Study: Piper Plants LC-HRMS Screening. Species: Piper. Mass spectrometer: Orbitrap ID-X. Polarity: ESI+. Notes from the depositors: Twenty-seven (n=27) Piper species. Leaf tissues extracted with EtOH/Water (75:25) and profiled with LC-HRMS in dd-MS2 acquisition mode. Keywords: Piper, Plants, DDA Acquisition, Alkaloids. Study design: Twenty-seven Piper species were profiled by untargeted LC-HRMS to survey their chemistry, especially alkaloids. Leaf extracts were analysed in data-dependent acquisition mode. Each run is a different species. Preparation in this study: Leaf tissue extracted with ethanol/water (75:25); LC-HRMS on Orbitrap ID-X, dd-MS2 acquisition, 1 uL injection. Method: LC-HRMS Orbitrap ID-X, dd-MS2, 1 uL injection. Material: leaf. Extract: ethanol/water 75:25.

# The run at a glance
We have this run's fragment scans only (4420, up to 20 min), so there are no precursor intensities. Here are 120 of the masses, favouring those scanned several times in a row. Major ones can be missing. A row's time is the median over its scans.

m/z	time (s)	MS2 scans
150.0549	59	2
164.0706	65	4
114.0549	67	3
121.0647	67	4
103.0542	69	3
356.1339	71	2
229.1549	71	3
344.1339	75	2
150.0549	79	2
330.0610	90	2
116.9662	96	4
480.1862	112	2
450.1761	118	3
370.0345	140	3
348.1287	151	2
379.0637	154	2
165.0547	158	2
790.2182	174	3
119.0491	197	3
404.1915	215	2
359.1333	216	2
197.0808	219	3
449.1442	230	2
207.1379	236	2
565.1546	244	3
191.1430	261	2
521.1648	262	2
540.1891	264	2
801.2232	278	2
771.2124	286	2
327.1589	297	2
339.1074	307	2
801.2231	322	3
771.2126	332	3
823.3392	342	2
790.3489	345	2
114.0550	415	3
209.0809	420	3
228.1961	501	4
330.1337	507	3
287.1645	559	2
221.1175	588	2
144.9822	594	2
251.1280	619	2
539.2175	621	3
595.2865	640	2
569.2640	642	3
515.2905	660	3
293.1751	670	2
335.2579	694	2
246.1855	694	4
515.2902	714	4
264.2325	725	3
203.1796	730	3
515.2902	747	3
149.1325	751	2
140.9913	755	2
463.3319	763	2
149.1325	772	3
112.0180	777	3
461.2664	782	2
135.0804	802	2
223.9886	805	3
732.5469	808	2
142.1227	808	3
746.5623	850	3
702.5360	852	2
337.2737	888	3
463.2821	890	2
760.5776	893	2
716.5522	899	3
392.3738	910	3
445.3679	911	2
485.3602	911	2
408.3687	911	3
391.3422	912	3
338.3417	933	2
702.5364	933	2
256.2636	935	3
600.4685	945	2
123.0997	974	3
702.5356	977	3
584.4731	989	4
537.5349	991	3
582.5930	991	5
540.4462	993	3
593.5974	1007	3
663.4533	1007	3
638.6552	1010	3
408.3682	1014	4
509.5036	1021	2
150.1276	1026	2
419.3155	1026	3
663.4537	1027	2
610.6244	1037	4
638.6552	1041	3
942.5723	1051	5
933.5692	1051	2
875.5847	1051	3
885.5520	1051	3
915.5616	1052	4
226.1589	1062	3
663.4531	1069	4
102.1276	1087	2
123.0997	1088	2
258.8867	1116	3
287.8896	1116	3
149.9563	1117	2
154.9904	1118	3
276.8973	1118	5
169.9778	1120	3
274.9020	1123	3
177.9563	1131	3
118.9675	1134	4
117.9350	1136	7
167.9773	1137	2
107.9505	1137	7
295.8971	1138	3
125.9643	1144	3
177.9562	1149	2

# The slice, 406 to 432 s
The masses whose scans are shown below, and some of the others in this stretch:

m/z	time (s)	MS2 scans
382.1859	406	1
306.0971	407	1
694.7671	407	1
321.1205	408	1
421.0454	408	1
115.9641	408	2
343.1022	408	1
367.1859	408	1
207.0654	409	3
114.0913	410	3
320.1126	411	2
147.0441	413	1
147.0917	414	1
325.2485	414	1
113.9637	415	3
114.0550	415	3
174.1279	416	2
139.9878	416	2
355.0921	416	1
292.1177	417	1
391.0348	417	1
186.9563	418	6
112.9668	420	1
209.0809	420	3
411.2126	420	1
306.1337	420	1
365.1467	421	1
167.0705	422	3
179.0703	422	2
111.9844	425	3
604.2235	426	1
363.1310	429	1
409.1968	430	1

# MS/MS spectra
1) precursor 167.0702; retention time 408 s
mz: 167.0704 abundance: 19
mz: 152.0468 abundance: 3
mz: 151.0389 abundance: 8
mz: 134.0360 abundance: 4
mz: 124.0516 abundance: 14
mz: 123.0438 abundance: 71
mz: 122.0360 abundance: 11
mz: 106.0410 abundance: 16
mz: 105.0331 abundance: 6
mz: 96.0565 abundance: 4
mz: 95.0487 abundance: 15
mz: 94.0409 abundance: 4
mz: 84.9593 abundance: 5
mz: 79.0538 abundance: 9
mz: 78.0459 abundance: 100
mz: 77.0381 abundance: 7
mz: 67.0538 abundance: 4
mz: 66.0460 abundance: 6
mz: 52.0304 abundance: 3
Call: The ion is C9H11O3+. Possibly formed in the source. Estimated probability 1.00.
Peaks:
  77.0381 C6H5+ loss of C3H6O3
  78.0459 C6H6+•
  79.0538 C6H7+ loss of C3H4O3
  95.0487 C6H7O+ loss of C3H4O2
  105.0331 C7H5O+ loss of C2H6O2
  106.0410 C7H6O+•
  122.0360 C7H6O2+•
  123.0438 C7H7O2+ loss of C2H4O
  124.0516 C7H8O2+•
  151.0389 C8H7O3+ loss of CH4
  167.0704 C9H11O3+ precursor

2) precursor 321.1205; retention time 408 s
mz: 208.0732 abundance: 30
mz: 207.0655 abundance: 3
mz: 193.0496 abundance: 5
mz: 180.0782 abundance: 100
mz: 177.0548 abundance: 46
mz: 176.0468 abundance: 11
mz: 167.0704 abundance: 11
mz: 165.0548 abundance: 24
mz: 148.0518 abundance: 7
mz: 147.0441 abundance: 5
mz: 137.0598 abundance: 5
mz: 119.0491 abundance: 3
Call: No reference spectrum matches. Formula: undetermined. Small ions: 167.0704 C9H11O3+, 137.0598 C8H9O2+.

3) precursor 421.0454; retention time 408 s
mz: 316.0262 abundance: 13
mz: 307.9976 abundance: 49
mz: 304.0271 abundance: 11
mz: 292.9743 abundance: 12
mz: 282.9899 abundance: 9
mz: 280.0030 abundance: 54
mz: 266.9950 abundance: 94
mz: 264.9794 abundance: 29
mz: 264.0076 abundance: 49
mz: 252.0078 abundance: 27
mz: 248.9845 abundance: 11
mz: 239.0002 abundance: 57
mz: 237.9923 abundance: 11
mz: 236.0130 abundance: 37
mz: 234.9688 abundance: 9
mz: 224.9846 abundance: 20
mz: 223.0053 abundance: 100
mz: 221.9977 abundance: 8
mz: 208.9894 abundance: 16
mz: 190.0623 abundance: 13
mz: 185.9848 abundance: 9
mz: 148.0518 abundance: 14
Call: Likely iron adduct ion: FeC17H19NO8+. Estimated probability 0.65.

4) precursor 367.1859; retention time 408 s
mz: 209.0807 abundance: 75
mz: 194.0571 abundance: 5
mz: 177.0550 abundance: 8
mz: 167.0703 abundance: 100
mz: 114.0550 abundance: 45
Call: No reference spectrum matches. Formula candidates: C18H27N2O6+, score 0.74. The first would be C18H26N2O6 as [M+H]+. If C18H27N2O6+: assigned product ions: 209.0807 C11H13O4+, 177.0550 C10H9O3+, 167.0703 C9H11O3+, 114.0550 C5H8NO2+.

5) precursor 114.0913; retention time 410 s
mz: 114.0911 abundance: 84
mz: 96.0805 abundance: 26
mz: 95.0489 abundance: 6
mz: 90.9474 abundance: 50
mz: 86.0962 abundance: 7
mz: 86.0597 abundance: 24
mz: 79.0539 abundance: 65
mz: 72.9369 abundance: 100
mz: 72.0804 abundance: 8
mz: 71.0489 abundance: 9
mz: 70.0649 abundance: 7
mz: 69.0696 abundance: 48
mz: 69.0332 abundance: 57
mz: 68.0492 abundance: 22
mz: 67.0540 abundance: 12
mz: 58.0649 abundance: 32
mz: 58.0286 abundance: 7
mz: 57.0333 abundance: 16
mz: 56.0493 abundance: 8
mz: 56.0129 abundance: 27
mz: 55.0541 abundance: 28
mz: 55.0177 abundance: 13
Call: Likely formula C6H11NO ([M+H]+, ion C6H12NO+). Estimated probability 0.75.
Possible structures (probability):
  Caprolactam, OC1=NCCCCC1 as [M+H]+, p=0.18
  1-imino-4-methylpentan-2-one, CC(C)CC(=O)C=N as [M+H]+, p=0.04
  Aminocaproic acid, NCCCCCC(=O)O as [M+H-H2O]+, p=0.03
  something else, p=0.75
Peaks:
  55.0177 C3H3O+ loss of C3H9N
  55.0541 C4H7+ loss of C2H5NO
  56.0129 C2H2NO+ loss of C4H10
  56.0493 C3H6N+ loss of C3H6O
  57.0333 C3H5O+ loss of C3H7N
  58.0286 C2H4NO+ loss of C4H8
  58.0649 C3H8N+ loss of C3H4O
  67.0540 C5H7+ loss of CH5NO
  68.0492 C4H6N+ loss of C2H6O
  69.0332 C4H5O+ loss of C2H7N
  69.0696 C5H9+ loss of CH3NO
  70.0649 C4H8N+ loss of C2H4O
  71.0489 C4H7O+ loss of C2H5N
  72.0804 C4H10N+ loss of C2H2O
  79.0539 C6H7+ loss of H2O + NH3
  86.0597 C4H8NO+ loss of C2H4
  86.0962 C5H12N+ loss of CO
  96.0805 C6H10N+ loss of H2O
  114.0911 C6H12NO+ precursor

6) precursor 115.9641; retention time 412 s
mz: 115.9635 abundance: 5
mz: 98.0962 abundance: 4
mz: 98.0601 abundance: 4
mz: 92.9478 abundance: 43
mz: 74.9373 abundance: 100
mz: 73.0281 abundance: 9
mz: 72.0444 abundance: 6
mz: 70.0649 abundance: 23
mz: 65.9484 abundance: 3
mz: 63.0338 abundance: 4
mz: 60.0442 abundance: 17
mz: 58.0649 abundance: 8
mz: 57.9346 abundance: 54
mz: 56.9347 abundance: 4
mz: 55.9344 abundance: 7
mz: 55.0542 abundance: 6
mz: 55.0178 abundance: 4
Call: Likely nickel adduct ion: NiC2H4NO+. Estimated probability 0.86.

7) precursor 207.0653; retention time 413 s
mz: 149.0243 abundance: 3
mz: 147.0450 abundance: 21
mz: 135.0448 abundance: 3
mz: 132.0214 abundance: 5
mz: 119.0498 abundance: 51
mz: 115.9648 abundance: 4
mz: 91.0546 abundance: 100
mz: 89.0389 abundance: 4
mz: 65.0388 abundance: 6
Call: The ion is C11H11O4+. A better scan would help confirm this. Estimated probability 0.98.
Peaks:
  65.0388 C5H5+
  89.0389 C7H5+
  91.0546 C7H7+
  119.0498 C8H7O+ loss of C3H4O3

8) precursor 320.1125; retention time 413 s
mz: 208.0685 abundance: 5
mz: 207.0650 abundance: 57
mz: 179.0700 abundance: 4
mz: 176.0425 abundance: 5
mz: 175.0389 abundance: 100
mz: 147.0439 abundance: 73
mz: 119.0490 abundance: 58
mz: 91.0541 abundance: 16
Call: The ion is C16H18NO6+. Estimated probability 1.00.
Peaks:
  91.0541 C7H7+
  119.0490 C8H7O+
  147.0439 C9H7O2+
  175.0389 C10H7O3+
  179.0700 C10H11O3+
  207.0650 C11H11O4+

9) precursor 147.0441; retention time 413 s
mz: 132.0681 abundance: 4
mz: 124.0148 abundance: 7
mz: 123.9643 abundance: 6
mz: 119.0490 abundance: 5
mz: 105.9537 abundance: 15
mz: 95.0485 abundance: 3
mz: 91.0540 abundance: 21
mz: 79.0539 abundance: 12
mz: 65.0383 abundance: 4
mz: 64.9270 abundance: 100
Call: The ion is C9H7O2+. A better scan would help confirm this. Some main peaks are unassigned, so the spectrum may be mixed.

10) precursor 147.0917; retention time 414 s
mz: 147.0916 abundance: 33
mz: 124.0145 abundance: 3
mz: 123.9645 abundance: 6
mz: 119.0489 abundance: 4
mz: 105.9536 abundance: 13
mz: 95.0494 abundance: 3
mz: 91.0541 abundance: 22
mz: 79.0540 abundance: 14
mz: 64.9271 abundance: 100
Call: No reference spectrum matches. Formula: undetermined. Small ions: 91.0541 C7H7+, 79.0540 C6H7+. Commonly read as 91.0541 (benzyl or tropylium), though other structures fit.

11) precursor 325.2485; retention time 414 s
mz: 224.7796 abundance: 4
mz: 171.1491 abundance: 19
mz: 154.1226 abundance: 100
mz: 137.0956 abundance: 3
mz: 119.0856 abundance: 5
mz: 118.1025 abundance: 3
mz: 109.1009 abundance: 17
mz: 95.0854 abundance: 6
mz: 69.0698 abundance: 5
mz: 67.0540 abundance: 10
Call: Likely formula C18H32N2O3 ([M+H]+, ion C18H33N2O3+). Estimated probability 0.86.
Peaks:
  67.0540 C5H7+
  69.0698 C5H9+
  95.0854 C7H11+
  109.1009 C8H13+
  119.0856 C9H11+
  154.1226 C9H16NO+
  171.1491 C9H19N2O+

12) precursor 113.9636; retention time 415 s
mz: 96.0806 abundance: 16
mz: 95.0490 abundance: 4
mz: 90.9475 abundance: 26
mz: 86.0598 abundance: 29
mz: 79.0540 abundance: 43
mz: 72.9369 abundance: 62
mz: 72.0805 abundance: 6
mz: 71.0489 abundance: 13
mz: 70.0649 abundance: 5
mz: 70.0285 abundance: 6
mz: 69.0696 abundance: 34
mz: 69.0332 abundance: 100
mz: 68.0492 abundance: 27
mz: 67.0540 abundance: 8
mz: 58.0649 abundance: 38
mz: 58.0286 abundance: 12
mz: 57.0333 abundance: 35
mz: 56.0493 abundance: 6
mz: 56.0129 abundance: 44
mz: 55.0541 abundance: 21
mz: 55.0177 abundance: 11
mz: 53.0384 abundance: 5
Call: Likely iron adduct ion: FeC2H4NO+. A better scan would help confirm this. Estimated probability 0.95.

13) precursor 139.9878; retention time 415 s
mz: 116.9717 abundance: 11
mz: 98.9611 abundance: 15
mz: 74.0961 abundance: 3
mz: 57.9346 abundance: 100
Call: Likely inorganic or metal-containing ion. Estimated probability 0.80.

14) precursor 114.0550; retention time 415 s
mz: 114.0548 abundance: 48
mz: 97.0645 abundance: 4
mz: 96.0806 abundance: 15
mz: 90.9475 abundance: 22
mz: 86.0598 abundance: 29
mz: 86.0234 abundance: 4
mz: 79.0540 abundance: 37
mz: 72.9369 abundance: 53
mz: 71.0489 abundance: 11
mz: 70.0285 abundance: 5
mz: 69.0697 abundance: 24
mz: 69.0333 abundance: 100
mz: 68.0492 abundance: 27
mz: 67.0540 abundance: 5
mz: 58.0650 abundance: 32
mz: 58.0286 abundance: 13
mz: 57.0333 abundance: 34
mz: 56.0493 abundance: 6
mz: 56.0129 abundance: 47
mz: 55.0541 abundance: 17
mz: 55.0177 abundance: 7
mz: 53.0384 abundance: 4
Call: Likely formula C5H7NO2 ([M+H]+, ion C5H8NO2+). Estimated probability 0.84.
Peaks:
  53.0384 C4H5+ loss of CH3NO2
  55.0177 C3H3O+ loss of C2H5NO
  55.0541 C4H7+ loss of CHNO2
  56.0129 C2H2NO+ loss of C3H6O
  56.0493 C3H6N+ loss of C2H2O2
  57.0333 C3H5O+ loss of C2H3NO
  58.0286 C2H4NO+ loss of C3H4O
  58.0650 C3H8N+ loss of C2O2
  68.0492 C4H6N+ loss of CH2O2
  69.0333 C4H5O+ loss of CH3NO
  70.0285 C3H4NO+ loss of C2H4O
  71.0489 C4H7O+ loss of HNCO
  86.0234 C3H4NO2+ loss of C2H4
  86.0598 C4H8NO+ loss of CO
  114.0548 C5H8NO2+ precursor

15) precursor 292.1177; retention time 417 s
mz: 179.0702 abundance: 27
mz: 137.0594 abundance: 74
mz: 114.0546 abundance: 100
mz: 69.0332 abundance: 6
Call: Likely formula C15H17NO5 ([M+H]+, ion C15H18NO5+). Estimated probability 0.88. Class: Phenols.
Possible structures for C15H17NO5 [M+H]+ (probability):
  COc1cc(CCC(=O)N2CCC3OC3C2=O)ccc1O, p=0.25
  COc1ccc(CCC(=O)N2CCC3OC3C2=O)cc1O (in silico), p=0.04
  something else, p=0.71
Peaks:
  69.0332 C4H5O+
  114.0546 C5H8NO2+
  137.0594 C8H9O2+
  179.0702 C10H11O3+

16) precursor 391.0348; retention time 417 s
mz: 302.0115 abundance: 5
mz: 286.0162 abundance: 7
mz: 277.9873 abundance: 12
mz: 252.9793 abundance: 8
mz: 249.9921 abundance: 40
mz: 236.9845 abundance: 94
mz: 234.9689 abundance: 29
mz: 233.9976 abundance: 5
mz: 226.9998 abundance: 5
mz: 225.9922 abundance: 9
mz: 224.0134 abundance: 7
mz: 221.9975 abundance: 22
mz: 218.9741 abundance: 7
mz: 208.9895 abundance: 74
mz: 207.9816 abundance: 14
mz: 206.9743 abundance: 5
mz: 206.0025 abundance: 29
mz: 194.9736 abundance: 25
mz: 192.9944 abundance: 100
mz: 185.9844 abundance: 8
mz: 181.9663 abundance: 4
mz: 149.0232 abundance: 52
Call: Likely metal adduct ion. Estimated probability 0.58.

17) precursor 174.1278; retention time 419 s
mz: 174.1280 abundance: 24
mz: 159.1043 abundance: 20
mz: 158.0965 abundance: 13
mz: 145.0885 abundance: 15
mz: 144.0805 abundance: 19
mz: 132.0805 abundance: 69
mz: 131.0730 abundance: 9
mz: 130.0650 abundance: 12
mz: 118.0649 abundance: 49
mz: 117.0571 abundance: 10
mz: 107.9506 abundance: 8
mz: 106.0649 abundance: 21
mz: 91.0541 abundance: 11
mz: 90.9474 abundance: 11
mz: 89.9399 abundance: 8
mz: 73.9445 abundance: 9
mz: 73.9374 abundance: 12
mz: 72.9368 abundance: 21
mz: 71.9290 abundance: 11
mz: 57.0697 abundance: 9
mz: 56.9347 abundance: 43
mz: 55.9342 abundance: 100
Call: Likely formula C12H15N ([M+H]+, ion C12H16N+). Estimated probability 0.80.
Possible structures for C12H15N [M+H]+ (probability):
  2,2,4-Trimethyl-1,2-dihydroquinoline, CC1=CC(C)(C)Nc2ccccc21, p=0.45
  2,2,3-trimethyl-1H-quinoline, CC1=Cc2ccccc2NC1(C)C, p=0.06
  something else, p=0.49
Peaks:
  57.0697 C4H9+
  91.0541 C7H7+ loss of C5H9N
  106.0649 C7H8N+ loss of C5H8
  118.0649 C8H8N+ loss of C4H8
  130.0650 C9H8N+ loss of C3H8
  132.0805 C9H10N+ loss of C3H6
  144.0805 C10H10N+ loss of C2H6
  145.0885 C10H11N+•
  158.0965 C11H12N+ loss of CH4
  159.1043 C11H13N+•
  174.1280 C12H16N+ precursor

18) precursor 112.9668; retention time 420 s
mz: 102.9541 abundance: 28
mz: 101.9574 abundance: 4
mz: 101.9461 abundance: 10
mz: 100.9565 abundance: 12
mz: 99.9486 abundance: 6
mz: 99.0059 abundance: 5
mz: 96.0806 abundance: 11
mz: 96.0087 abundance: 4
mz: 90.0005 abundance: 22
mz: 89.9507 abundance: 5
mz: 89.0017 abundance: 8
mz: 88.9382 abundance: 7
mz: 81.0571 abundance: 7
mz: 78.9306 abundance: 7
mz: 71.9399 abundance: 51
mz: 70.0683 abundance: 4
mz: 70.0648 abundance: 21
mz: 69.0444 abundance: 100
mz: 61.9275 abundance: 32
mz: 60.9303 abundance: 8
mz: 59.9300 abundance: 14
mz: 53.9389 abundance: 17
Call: Likely inorganic or metal-containing ion. Estimated probability 0.80.

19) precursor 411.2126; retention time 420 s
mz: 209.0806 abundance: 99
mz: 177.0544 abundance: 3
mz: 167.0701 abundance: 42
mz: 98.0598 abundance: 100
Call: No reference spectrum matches. Formula candidates: C20H31N2O7+, score 0.58. If C20H31N2O7+: assigned ions: 209.0806 C11H13O4+, 167.0701 C9H11O3+, 98.0598 C5H8NO+.

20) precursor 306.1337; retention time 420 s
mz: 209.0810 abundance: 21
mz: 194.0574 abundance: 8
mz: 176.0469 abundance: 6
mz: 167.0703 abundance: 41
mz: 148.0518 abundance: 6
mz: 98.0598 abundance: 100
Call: The ion is C16H20NO5+. Estimated probability 1.00.
Peaks:
  98.0598 C5H8NO+
  167.0703 C9H11O3+
  209.0810 C11H13O4+ loss of C5H7NO

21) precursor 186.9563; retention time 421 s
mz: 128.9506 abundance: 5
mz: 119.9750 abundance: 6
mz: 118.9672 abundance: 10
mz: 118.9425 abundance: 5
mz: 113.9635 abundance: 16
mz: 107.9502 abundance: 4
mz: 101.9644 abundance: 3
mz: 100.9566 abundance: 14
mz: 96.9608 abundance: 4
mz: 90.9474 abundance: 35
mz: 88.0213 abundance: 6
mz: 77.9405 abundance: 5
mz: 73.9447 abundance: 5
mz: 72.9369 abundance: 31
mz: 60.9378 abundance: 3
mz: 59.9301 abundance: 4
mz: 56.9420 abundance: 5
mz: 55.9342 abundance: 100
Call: Likely inorganic or metal-containing ion. Estimated probability 0.80.

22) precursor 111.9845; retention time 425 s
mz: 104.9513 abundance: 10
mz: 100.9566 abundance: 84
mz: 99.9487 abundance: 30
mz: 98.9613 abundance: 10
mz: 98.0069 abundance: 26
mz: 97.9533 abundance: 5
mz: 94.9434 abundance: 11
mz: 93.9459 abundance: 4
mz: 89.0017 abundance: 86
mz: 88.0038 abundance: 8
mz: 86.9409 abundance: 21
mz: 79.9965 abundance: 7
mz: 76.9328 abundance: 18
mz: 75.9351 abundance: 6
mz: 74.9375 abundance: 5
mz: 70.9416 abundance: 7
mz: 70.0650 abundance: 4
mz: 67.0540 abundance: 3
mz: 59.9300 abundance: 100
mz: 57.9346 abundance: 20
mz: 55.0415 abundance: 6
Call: Likely inorganic or metal-containing ion. Estimated probability 0.80.

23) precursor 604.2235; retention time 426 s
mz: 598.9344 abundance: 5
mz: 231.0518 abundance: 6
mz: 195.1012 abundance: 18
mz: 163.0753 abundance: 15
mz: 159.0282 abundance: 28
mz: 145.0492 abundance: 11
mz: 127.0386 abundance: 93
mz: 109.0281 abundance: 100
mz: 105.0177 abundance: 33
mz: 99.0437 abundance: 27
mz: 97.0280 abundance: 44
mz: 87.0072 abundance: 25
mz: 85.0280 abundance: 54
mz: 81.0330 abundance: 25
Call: Likely formula C26H34O15 ([M+NH4]+, ion C26H38NO15+). Estimated probability 0.98.
Peaks:
  81.0330 C5H5O+
  85.0280 C4H5O2+
  87.0072 C3H3O3+
  97.0280 C5H5O2+
  99.0437 C5H7O2+
  105.0177 C3H5O4+
  109.0281 C6H5O2+
  127.0386 C6H7O3+
  145.0492 C6H9O4+
  159.0282 C6H7O5+
  163.0753 C10H11O2+
  195.1012 C11H15O3+

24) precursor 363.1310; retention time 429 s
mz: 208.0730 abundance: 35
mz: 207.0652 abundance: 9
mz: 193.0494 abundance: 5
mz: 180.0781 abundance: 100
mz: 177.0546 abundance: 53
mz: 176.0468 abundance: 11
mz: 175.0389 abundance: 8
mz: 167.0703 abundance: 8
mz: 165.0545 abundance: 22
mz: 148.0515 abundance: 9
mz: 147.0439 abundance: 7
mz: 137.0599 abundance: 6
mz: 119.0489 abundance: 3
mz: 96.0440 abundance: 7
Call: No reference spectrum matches. Formula candidates: C14H24N2O7P+, score 0.20. Small ions: 167.0703 C9H11O3+, 137.0599 C8H9O2+, 96.0440 C5H6NO+.

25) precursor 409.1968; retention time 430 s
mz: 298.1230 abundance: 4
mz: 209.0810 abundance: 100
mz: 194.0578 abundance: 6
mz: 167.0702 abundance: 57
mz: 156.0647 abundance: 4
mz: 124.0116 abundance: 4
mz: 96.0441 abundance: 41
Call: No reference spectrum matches. Formula candidates: C20H29N2O7+, score 0.56. The first would be C20H28N2O7 as [M+H]+. If C20H29N2O7+: fragments: 209.0810 C11H13O4+, 167.0702 C9H11O3+, 156.0647 C7H10NO3+, 96.0441 C5H6NO+.

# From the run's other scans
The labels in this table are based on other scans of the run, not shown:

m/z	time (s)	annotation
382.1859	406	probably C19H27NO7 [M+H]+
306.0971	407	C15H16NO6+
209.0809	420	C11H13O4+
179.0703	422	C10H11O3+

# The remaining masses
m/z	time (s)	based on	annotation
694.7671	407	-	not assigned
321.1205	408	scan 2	not assigned
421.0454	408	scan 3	probably an iron adduct ion
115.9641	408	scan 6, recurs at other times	probably a nickel adduct ion (perhaps background, or a peak's tail)
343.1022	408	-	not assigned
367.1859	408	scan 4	not assigned
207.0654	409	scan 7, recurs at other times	probably C11H11O4+ (perhaps background, or a peak's tail)
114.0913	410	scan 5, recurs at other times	probably C6H11NO [M+H]+ (perhaps background, or a peak's tail)
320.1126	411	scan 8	C16H18NO6+
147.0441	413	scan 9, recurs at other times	probably C9H7O2+ (the spectrum may be mixed) (perhaps background, or a peak's tail)
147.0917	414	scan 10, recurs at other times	not assigned (perhaps background, or a peak's tail)
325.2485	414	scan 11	probably C18H32N2O3 [M+H]+
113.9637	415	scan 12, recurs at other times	probably an iron adduct ion (perhaps background, or a peak's tail)
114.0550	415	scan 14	probably C5H7NO2 [M+H]+
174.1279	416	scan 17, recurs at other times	probably C12H15N [M+H]+ (perhaps background, or a peak's tail)
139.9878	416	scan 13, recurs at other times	probably an inorganic or metal-containing ion (perhaps background, or a peak's tail)
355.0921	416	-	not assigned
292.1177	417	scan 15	probably C15H17NO5 [M+H]+
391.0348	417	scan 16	probably a metal adduct ion
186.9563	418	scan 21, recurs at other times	probably an inorganic or metal-containing ion (perhaps background, or a peak's tail)
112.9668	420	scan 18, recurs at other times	probably an inorganic or metal-containing ion (perhaps background, or a peak's tail)
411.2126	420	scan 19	not assigned
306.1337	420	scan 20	C16H20NO5+
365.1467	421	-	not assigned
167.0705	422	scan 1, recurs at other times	C9H11O3+ (perhaps background, or a peak's tail)
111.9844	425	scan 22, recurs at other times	probably an inorganic or metal-containing ion (perhaps background, or a peak's tail)
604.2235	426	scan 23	probably C26H34O15 [M+NH4]+
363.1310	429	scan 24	not assigned
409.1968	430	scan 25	not assigned